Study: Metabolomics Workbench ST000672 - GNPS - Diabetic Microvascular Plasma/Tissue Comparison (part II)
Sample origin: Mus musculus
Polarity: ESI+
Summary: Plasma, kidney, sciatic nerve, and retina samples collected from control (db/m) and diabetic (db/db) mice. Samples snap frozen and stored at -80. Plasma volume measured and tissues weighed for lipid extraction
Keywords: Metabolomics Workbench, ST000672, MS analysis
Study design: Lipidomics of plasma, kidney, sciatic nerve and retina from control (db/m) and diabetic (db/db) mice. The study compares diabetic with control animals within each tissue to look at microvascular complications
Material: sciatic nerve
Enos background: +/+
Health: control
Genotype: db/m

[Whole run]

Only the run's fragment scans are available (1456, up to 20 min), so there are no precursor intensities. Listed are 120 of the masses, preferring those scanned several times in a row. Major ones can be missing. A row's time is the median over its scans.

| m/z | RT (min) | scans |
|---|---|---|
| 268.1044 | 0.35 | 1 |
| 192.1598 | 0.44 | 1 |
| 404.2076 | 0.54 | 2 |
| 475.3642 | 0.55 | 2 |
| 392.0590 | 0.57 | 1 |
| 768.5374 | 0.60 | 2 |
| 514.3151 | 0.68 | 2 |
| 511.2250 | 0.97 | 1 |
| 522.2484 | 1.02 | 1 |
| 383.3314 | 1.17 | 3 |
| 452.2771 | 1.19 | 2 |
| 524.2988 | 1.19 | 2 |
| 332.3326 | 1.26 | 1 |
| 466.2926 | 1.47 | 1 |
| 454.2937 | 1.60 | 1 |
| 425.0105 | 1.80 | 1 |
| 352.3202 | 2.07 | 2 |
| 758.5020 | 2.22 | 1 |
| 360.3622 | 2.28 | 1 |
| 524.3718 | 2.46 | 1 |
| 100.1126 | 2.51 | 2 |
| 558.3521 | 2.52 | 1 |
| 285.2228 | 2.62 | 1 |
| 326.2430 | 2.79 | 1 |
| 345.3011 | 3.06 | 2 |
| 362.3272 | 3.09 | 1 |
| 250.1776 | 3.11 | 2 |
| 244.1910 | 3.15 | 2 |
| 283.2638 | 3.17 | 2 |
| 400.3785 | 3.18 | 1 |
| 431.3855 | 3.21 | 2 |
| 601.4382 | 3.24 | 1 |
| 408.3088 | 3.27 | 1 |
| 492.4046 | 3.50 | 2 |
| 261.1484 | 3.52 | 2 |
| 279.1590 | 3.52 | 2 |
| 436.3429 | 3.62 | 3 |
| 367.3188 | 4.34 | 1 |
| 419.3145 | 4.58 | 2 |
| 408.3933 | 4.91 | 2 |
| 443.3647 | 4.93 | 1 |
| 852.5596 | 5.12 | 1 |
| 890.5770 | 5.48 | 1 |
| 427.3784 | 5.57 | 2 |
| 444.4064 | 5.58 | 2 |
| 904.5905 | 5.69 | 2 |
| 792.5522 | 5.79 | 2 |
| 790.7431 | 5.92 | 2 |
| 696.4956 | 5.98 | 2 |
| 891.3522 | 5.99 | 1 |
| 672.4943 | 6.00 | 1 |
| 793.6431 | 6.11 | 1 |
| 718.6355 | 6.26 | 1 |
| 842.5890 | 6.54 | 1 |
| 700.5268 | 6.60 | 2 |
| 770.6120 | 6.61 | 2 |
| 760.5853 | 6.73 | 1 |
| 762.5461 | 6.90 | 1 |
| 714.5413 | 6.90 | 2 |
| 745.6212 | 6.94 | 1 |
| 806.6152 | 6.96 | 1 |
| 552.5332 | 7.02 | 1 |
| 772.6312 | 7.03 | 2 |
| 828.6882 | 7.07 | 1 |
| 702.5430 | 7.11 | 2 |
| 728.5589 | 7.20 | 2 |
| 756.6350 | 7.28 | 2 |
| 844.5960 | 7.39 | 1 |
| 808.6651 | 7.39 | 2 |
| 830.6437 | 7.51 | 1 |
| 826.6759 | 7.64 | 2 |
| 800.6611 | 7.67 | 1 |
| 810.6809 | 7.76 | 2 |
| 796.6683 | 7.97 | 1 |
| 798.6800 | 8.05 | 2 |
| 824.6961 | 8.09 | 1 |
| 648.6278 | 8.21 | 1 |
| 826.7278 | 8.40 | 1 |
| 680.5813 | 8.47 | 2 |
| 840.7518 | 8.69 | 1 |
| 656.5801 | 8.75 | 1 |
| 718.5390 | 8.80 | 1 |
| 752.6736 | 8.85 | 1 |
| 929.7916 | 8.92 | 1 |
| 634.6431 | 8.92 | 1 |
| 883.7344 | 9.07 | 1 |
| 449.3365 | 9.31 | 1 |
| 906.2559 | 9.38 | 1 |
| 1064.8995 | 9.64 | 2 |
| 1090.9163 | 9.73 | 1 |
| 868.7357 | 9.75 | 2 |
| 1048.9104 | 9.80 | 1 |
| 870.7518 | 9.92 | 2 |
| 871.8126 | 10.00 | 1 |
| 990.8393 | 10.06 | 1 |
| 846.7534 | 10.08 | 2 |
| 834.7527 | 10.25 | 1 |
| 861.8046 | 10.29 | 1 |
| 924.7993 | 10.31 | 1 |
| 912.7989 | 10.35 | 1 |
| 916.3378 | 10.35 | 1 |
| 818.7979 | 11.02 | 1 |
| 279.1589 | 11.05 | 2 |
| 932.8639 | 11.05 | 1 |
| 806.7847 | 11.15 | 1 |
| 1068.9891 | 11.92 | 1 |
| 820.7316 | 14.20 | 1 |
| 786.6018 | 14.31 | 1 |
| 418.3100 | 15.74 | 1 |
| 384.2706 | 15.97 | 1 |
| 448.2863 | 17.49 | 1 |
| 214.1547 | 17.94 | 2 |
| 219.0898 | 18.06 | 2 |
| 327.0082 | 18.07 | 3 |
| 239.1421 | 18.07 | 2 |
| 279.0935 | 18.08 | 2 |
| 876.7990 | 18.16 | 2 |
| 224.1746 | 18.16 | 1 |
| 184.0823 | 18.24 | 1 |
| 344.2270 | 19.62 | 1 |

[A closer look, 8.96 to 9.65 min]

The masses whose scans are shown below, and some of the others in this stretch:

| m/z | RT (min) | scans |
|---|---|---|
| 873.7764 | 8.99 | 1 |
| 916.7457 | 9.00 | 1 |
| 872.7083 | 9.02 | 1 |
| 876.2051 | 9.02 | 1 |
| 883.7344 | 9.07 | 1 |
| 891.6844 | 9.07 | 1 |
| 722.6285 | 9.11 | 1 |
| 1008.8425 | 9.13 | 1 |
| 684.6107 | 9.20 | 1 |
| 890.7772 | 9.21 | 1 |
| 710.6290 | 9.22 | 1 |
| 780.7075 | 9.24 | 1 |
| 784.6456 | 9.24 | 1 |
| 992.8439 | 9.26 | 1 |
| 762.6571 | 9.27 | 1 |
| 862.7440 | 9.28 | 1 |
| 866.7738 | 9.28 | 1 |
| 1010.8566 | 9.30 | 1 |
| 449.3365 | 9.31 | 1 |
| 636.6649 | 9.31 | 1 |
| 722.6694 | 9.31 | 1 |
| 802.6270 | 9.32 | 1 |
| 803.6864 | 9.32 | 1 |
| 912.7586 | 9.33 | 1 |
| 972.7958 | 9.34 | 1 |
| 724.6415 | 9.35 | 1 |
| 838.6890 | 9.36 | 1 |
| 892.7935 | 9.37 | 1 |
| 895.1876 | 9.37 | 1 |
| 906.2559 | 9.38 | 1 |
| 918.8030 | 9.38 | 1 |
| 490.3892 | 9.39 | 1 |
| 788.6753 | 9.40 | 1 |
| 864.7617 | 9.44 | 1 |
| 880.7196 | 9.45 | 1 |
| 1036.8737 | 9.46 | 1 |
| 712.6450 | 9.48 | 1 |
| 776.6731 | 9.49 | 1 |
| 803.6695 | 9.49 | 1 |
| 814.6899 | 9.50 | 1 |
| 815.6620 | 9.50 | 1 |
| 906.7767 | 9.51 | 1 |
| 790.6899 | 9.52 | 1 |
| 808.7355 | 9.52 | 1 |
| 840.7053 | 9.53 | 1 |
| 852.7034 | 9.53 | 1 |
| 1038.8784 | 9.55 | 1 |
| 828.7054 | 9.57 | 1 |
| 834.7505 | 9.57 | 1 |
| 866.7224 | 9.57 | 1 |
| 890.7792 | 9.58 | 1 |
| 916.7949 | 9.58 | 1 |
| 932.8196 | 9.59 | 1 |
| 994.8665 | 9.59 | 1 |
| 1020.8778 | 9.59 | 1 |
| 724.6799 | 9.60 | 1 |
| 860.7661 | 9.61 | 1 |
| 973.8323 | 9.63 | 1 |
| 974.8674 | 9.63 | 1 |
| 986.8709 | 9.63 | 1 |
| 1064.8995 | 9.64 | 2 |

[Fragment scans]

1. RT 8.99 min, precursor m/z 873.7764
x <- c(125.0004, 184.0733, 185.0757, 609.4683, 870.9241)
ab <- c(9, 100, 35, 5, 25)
Level 3: SM 46:0;O2 | C51H105N2O6P | [M+H]+. Only the total of carbons and double bonds is known.
Fragment ions: 184.0733: C5H15NO4P+; 125.0004: C2H6O4P+

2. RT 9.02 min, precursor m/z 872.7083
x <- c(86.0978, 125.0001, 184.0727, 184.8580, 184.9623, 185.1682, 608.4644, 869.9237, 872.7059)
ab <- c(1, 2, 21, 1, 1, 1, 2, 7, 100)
phosphatidylcholine; PC 42:1; C50H98NO8P; [M+H]+. Sum composition; the individual chains are not resolved.
Fragment ions: 872.7059: precursor; 608.4644: C32H67NO7P+; 184.0727: C5H15NO4P+; 125.0001: C2H6O4P+; 86.0978: C5H12N+

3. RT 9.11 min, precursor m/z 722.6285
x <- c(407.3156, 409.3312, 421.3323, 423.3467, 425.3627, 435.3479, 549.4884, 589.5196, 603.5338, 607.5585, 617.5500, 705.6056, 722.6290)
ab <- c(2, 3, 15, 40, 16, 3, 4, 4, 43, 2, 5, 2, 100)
Level 3: TG 41:2 | C44H80O6 | [M+NH4]+. Sum composition; the individual chains are not resolved.
Fragment ions: 722.6290: precursor; 705.6056: C44H81O6+; 617.5500: C40H73O4+; 603.5338: C39H71O4+; 589.5196: C38H69O4+; 549.4884: C35H65O4+; 435.3479: C27H47O4+; 425.3627: C26H49O4+; 423.3467: C26H47O4+; 421.3323: C26H45O4+; 409.3312: C25H45O4+; 407.3156: C25H43O4+

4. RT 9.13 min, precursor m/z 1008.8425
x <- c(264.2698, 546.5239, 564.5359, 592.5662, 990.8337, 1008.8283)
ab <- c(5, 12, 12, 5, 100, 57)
C60H114NO10+; most likely C60H113NO10 as [M+H]+. No structure assigned. Estimated probability 0.98. Likely class: Sphingolipids.
Ranked candidates for C60H113NO10 [M+H]+: 50% CCCCCCC=CCCCCCCCCCC(=O)OC1C(OCC(NC(=O)C(O)CCCCCCCCCCCCCCCC)C(O)C=CCCCCCCCCCCCCC)OC(CO)C(O)C1O; 50% something else
Fragment ions: 990.8337: C60H112NO9+; 592.5662: C38H74NO3+; 564.5359: C36H70NO3+; 264.2698: C18H34N+

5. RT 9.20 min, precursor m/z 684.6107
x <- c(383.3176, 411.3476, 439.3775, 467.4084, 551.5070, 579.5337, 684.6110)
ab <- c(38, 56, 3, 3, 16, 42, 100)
Ion formula C41H82NO6+; adduct and structure open. Estimated probability 0.99. Likely class: Glycerolipids.
Fragment ions: 684.6110: precursor; 579.5337: C37H71O4+; 467.4084: C29H55O4+; 439.3775: C27H51O4+; 411.3476: C25H47O4+; 383.3176: C23H43O4+

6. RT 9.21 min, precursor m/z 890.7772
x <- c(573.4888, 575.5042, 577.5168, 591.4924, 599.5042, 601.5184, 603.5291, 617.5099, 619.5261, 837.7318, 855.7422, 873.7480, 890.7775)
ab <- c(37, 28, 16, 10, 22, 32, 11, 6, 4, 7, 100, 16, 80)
C55H104NO7+; most likely C55H100O7 as [M+NH4]+. No structure assigned. Estimated probability 0.98.
Fragment ions: 890.7775: precursor; 855.7422: C55H99O6+; 837.7318: C55H97O5+; 601.5184: C39H69O4+; 577.5168: C37H69O4+; 575.5042: C37H67O4+; 573.4888: C37H65O4+

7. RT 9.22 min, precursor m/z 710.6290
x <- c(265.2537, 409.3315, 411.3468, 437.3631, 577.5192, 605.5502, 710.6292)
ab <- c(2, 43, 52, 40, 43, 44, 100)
triacylglycerol; TG 40:1; C43H80O6; [M+NH4]+. Only the total of carbons and double bonds is known.
Fragment ions: 710.6292: precursor; 605.5502: C39H73O4+; 577.5192: C37H69O4+; 437.3631: C27H49O4+; 411.3468: C25H47O4+; 409.3315: C25H45O4+; 265.2537: C18H33O+

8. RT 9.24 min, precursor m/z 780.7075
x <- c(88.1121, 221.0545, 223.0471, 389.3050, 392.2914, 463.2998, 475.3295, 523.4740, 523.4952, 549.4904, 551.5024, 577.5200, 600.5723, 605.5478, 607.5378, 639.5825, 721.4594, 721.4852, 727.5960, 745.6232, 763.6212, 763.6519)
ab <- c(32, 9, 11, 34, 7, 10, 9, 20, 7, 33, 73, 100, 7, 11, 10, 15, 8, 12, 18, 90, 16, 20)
Ion formula probably C48H94NO6+. Estimated probability 0.87. Likely class: Glycerolipids.
Fragment ions: 605.5478: C39H73O4+; 577.5200: C37H69O4+; 551.5024: C35H67O4+; 549.4904: C35H65O4+; 523.4740: C33H63O4+; 389.3050: C25H41O3+

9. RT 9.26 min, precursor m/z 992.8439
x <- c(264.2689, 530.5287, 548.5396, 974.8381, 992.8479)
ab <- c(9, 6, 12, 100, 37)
C60H114NO9+; most likely C60H113NO9 as [M+H]+. No structure assigned. Estimated probability 0.98. Likely class: Sphingolipids.
Ranked candidates for C60H113NO9 [M+H]+: 9% CCCCCCCCC=CCCCCCCCC(=O)OCC1OC(OCC(NC(=O)CCCCCCCCCCCCCCCCC)C(O)C=CCCCCCCCCCCCCC)C(O)C(O)C1O (in silico); 6% CCCCCCC=CCCCCCCCCCC(=O)OC1C(OCC(NC(=O)CCCCCCCCCCCCCCCCC)C(O)C=CCCCCCCCCCCCCC)OC(CO)C(O)C1O (in silico); 85% something else
Fragment ions: 992.8479: precursor; 974.8381: C60H112NO8+; 548.5396: C36H70NO2+; 264.2689: C18H34N+

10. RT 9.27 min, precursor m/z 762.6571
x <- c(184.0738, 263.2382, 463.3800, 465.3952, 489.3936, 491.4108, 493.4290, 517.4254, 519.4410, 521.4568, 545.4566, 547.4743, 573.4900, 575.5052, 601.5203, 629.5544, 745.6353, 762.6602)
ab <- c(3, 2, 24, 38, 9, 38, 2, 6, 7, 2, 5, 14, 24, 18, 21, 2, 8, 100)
Lipid: TG 44:3 (C47H84O6, [M+NH4]+).
Fragment ions: 762.6602: precursor; 745.6353: C47H85O6+; 601.5203: C39H69O4+; 575.5052: C37H67O4+; 573.4900: C37H65O4+; 547.4743: C35H63O4+; 545.4566: C35H61O4+; 521.4568: C33H61O4+; 519.4410: C33H59O4+; 517.4254: C33H57O4+; 493.4290: C31H57O4+; 491.4108: C31H55O4+; 489.3936: C31H53O4+; 465.3952: C29H53O4+; 463.3800: C29H51O4+; 263.2382: C18H31O+

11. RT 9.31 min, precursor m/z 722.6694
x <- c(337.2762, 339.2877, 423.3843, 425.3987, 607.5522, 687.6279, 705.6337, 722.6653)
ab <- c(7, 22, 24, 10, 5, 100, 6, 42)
C45H88NO5+; most likely C45H84O5 as [M+NH4]+. No structure assigned. Estimated probability 1.00. Likely class: Glycerolipids.
Fragment ions: 722.6653: precursor; 687.6279: C45H83O4+; 425.3987: C27H53O3+; 423.3843: C27H51O3+; 339.2877: C21H39O3+; 337.2762: C21H37O3+

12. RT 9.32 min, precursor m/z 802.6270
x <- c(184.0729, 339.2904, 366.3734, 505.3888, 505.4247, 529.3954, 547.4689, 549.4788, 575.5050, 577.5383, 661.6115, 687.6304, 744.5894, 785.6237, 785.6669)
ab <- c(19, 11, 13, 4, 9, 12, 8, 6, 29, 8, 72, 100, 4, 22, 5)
Ion formula probably C45H89NO8P+. Estimated probability 0.56.
Fragment ions: 744.5894: C42H83NO7P+; 661.6115: C43H81O4+; 575.5050: C37H67O4+; 505.4247: C32H57O4+; 366.3734: C24H48NO+; 339.2904: C21H39O3+; 184.0729: C5H15NO4P+

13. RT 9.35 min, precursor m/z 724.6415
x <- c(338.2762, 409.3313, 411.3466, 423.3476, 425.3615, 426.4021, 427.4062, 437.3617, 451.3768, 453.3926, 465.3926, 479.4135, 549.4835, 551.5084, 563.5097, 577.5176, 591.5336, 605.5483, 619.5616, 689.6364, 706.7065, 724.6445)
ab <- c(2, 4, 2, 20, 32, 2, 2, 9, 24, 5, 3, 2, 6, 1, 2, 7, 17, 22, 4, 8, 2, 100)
Ion formula C44H86NO6+; adduct and structure open. Estimated probability 0.97. Likely class: Glycerolipids.
Fragment ions: 724.6445: precursor; 689.6364: C44H83NO4+•; 605.5483: C39H73O4+; 591.5336: C38H71O4+; 577.5176: C37H69O4+; 551.5084: C35H67O4+; 479.4135: C30H55O4+; 465.3926: C29H53O4+; 453.3926: C28H53O4+; 451.3768: C28H51O4+; 437.3617: C27H49O4+; 425.3615: C26H49O4+; 423.3476: C26H47O4+; 411.3466: C25H47O4+; 409.3313: C25H45O4+

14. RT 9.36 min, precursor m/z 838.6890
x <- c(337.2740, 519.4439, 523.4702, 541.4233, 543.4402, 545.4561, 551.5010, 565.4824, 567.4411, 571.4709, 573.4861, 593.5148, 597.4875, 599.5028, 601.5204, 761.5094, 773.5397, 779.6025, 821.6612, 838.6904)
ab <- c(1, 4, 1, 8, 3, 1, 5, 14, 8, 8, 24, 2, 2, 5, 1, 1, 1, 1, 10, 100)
triacylglycerol; TG 50:7; C53H88O6; [M+NH4]+. Sum composition; the individual chains are not resolved.
Fragment ions: 838.6904: precursor; 821.6612: C53H89O6+; 601.5204: C39H69O4+; 599.5028: C39H67O4+; 597.4875: C39H65O4+; 593.5148: C37H69O5+; 573.4861: C37H65O4+; 571.4709: C37H63O4+; 567.4411: C37H59O4+; 565.4824: C35H65O5+; 551.5010: C35H67O4+; 545.4561: C35H61O4+; 543.4402: C35H59O4+; 541.4233: C35H57O4+; 523.4702: C33H63O4+; 519.4439: C33H59O4+; 337.2740: C21H37O3+

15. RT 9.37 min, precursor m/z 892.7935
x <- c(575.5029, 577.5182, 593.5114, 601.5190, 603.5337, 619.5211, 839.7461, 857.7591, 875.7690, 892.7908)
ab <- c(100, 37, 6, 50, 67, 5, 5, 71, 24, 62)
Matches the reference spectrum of TG 52:2;O: C55H102O7, ion [M+NH4]+. Only the total of carbons and double bonds is known. Compound class: triacylglycerol.
Fragment ions: 892.7908: precursor; 603.5337: C39H71O4+; 575.5029: C37H67O4+

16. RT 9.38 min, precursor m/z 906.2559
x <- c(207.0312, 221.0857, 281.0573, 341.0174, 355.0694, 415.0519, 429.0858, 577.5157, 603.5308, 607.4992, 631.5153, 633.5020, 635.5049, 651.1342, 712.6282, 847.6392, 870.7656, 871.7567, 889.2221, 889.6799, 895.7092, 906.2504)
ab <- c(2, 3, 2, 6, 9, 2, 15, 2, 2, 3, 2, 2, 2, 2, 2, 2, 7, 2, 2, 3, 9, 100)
Likely siloxane background ion. This scan alone may not settle the call. Estimated probability 0.93.

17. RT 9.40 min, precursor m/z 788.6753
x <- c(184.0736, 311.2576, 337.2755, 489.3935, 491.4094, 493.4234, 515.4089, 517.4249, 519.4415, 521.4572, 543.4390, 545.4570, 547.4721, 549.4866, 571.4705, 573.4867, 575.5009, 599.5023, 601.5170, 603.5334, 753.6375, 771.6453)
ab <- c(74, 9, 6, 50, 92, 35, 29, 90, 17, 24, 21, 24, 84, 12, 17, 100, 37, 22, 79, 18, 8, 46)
[M+NH4]+ of TG 46:4, C49H86O6 (rule-based lipid annotation). Only the total of carbons and double bonds is known.
Fragment ions: 753.6375: C49H85O5+; 603.5334: C39H71O4+; 601.5170: C39H69O4+; 599.5023: C39H67O4+; 575.5009: C37H67O4+; 573.4867: C37H65O4+; 571.4705: C37H63O4+; 549.4866: C35H65O4+; 547.4721: C35H63O4+; 545.4570: C35H61O4+; 543.4390: C35H59O4+; 521.4572: C33H61O4+; 519.4415: C33H59O4+; 517.4249: C33H57O4+; 515.4089: C33H55O4+; 493.4234: C31H57O4+; 491.4094: C31H55O4+; 489.3935: C31H53O4+; 337.2755: C21H37O3+; 311.2576: C19H35O3+

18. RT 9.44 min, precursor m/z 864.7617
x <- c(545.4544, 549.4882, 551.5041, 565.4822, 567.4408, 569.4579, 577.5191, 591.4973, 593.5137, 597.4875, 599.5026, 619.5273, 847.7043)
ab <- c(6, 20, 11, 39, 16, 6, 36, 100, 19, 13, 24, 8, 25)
Ion formula probably C53H102NO7+.
Fragment ions: 619.5273: C39H71O5+; 593.5137: C37H69O5+; 591.4973: C37H67O5+; 577.5191: C37H69O4+; 565.4822: C35H65O5+; 551.5041: C35H67O4+; 549.4882: C35H65O4+

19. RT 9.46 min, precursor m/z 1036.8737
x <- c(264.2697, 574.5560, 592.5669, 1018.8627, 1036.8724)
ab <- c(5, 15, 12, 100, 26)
C62H118NO10+; most likely C62H117NO10 as [M+H]+. No structure assigned. Estimated probability 0.98. Likely class: Sphingolipids.
Fragment ions: 1036.8724: precursor; 1018.8627: C62H116NO9+; 592.5669: C38H74NO3+; 574.5560: C38H72NO2+; 264.2697: C18H34N+

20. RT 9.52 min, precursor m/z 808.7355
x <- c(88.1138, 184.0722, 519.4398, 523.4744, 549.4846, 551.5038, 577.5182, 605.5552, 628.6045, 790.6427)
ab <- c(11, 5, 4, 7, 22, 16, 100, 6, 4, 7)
Ion formula C50H98NO6+; adduct and structure open. Estimated probability 0.96. Likely class: Glycerolipids.
Fragment ions: 605.5552: C39H73O4+; 577.5182: C37H69O4+; 551.5038: C35H67O4+; 523.4744: C33H63O4+

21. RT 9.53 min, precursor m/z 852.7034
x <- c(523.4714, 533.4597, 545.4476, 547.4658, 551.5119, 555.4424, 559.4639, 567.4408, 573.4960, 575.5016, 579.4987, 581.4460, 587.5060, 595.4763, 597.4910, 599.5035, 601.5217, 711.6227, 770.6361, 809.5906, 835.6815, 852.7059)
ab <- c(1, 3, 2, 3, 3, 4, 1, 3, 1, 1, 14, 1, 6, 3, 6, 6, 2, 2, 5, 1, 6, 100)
Ion formula C54H94NO6+; adduct and structure open. Estimated probability 0.91.
Fragment ions: 852.7059: precursor; 835.6815: C54H91O6+; 770.6361: C48H84NO6+; 711.6227: C46H81NO4+•; 601.5217: C39H69O4+; 599.5035: C39H67O4+; 597.4910: C39H65O4+; 595.4763: C39H63O4+; 587.5060: C38H67O4+; 579.4987: C36H67O5+; 575.5016: C37H67O4+; 567.4408: C37H59O4+; 555.4424: C36H59O4+; 545.4476: C34H59NO4+•; 533.4597: C34H61O4+; 523.4714: C33H63O4+

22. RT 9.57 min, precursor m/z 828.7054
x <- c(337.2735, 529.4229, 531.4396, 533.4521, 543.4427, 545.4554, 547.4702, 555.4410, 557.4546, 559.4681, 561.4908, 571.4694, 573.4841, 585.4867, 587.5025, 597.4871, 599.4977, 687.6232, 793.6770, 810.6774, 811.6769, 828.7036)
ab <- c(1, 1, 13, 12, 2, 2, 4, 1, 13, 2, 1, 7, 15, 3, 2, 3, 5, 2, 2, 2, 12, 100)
Lipid: TG 49:5 (C52H90O6, [M+NH4]+).
Fragment ions: 828.7036: precursor; 811.6769: C52H91O6+; 810.6774: C52H90O6+•; 793.6770: C52H89O5+; 597.4871: C39H65O4+; 587.5025: C38H67O4+; 585.4867: C38H65O4+; 571.4694: C37H63O4+; 561.4908: C36H65O4+; 557.4546: C36H61O4+; 555.4410: C36H59O4+; 547.4702: C35H63O4+; 545.4554: C35H61O4+; 543.4427: C35H59O4+; 531.4396: C34H59O4+; 529.4229: C34H57O4+; 337.2735: C21H37O3+

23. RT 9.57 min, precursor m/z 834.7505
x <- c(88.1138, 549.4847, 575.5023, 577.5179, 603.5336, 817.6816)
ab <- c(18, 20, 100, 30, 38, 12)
Ion formula C52H100NO6+; adduct and structure open. Estimated probability 0.92. Likely class: Glycerolipids.
Fragment ions: 603.5336: C39H71O4+; 577.5179: C37H69O4+; 575.5023: C37H67O4+

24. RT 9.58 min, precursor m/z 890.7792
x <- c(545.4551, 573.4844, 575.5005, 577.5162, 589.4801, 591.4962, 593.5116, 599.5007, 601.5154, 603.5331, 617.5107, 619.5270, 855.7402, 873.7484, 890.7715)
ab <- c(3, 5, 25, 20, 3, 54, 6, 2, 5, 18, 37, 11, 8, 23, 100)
The ion is best explained as C55H104NO7+.
Fragment ions: 855.7402: C55H99O6+; 619.5270: C39H71O5+; 603.5331: C39H71O4+; 593.5116: C37H69O5+; 591.4962: C37H67O5+; 589.4801: C37H65O5+; 577.5162: C37H69O4+; 575.5005: C37H67O4+; 545.4551: C35H61O4+

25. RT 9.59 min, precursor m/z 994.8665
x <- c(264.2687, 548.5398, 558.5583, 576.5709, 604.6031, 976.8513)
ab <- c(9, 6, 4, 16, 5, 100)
C60H116NO9+; most likely C60H115NO9 as [M+H]+. No structure assigned. Estimated probability 0.91.
Ranked candidates for C60H115NO9 [M+H]+: 17% CCCCCCCCCCCCCC=CC(O)C(COC1OC(CO)C(O)C(O)C1OC(=O)CCCCCCCCCCCCCCC)NC(=O)CCCCCCCCCCCCCCCCCCC (in silico); 4% CCCCCCCCCCCCCC=CC(O)C(COC1OC(COC(=O)CCCCCCCCCCCCCCC)C(O)C(O)C1O)NC(=O)CCCCCCCCCCCCCCCCCCC (in silico); 79% something else
Fragment ions: 976.8513: C60H114NO8+; 604.6031: C40H78NO2+; 576.5709: C38H74NO2+; 558.5583: C38H72NO+; 548.5398: C36H70NO2+; 264.2687: C18H34N+

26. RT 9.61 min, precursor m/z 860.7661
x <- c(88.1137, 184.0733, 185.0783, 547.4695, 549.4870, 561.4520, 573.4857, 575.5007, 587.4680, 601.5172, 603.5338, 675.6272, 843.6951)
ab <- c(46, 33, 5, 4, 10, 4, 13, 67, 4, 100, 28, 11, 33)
Formula only (level 4): ion C54H102NO6+; adduct uncertain.
Fragment ions: 675.6272: C44H83O4+; 603.5338: C39H71O4+; 601.5172: C39H69O4+; 575.5007: C37H67O4+; 573.4857: C37H65O4+; 561.4520: C35H61O5+; 549.4870: C35H65O4+; 547.4695: C35H63O4+

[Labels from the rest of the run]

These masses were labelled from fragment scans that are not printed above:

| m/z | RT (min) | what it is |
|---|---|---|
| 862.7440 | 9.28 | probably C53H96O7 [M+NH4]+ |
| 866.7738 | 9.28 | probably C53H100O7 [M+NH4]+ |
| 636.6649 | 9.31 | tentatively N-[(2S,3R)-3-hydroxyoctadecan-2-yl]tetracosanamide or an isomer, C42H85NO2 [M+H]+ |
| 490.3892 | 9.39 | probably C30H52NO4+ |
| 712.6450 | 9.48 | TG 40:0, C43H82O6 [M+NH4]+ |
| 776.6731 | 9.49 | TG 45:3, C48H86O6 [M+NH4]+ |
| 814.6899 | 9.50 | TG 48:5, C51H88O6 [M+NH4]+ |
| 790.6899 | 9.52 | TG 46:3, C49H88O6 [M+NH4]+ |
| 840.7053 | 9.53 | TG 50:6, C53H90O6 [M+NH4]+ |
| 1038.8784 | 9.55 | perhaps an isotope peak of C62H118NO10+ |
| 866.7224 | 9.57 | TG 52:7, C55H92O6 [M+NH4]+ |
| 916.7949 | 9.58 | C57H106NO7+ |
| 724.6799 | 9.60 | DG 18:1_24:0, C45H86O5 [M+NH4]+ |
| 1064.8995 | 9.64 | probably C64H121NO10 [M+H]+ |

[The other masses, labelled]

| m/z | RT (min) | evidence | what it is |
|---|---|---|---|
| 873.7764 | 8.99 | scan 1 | SM 46:0;O2, C51H105N2O6P [M+H]+ |
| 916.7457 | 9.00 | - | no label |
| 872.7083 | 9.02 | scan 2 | PC 42:1, C50H98NO8P [M+H]+ |
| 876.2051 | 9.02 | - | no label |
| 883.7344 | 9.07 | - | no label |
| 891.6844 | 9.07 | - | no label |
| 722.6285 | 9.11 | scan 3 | TG 41:2, C44H80O6 [M+NH4]+ |
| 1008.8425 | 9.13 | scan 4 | probably C60H113NO10 [M+H]+ |
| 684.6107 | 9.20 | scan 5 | C41H82NO6+ |
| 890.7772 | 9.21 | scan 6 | probably C55H100O7 [M+NH4]+ |
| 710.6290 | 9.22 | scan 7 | TG 40:1, C43H80O6 [M+NH4]+ |
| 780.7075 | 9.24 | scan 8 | tentatively C48H94NO6+ |
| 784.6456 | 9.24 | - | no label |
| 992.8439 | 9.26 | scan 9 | probably C60H113NO9 [M+H]+ |
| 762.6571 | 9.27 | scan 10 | TG 44:3, C47H84O6 [M+NH4]+ |
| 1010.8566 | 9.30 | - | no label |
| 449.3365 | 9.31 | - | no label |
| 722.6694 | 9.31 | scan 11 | probably C45H84O5 [M+NH4]+ |
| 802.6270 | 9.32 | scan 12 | tentatively C45H89NO8P+ |
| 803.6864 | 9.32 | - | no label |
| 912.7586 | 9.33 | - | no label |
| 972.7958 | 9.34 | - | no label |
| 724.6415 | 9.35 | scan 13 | C44H86NO6+ |
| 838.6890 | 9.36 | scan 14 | TG 50:7, C53H88O6 [M+NH4]+ |
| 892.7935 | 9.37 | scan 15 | putatively TG 52:2;O, C55H102O7 [M+NH4]+ |
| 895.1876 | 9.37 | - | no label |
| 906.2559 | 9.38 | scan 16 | probably a siloxane background ion |
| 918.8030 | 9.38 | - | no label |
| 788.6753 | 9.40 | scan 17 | TG 46:4, C49H86O6 [M+NH4]+ |
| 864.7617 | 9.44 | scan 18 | tentatively C53H102NO7+ |
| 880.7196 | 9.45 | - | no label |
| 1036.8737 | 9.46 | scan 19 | probably C62H117NO10 [M+H]+ |
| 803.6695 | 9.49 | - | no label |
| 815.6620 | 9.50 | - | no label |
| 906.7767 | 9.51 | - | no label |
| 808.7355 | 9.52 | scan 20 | C50H98NO6+ |
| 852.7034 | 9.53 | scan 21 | C54H94NO6+ |
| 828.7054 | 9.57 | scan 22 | TG 49:5, C52H90O6 [M+NH4]+ |
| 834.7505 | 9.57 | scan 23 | C52H100NO6+ |
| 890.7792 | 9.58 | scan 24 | C55H104NO7+ |
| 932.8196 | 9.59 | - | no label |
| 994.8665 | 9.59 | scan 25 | probably C60H115NO9 [M+H]+ |
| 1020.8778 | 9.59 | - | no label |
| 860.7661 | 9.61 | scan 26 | C54H102NO6+ |
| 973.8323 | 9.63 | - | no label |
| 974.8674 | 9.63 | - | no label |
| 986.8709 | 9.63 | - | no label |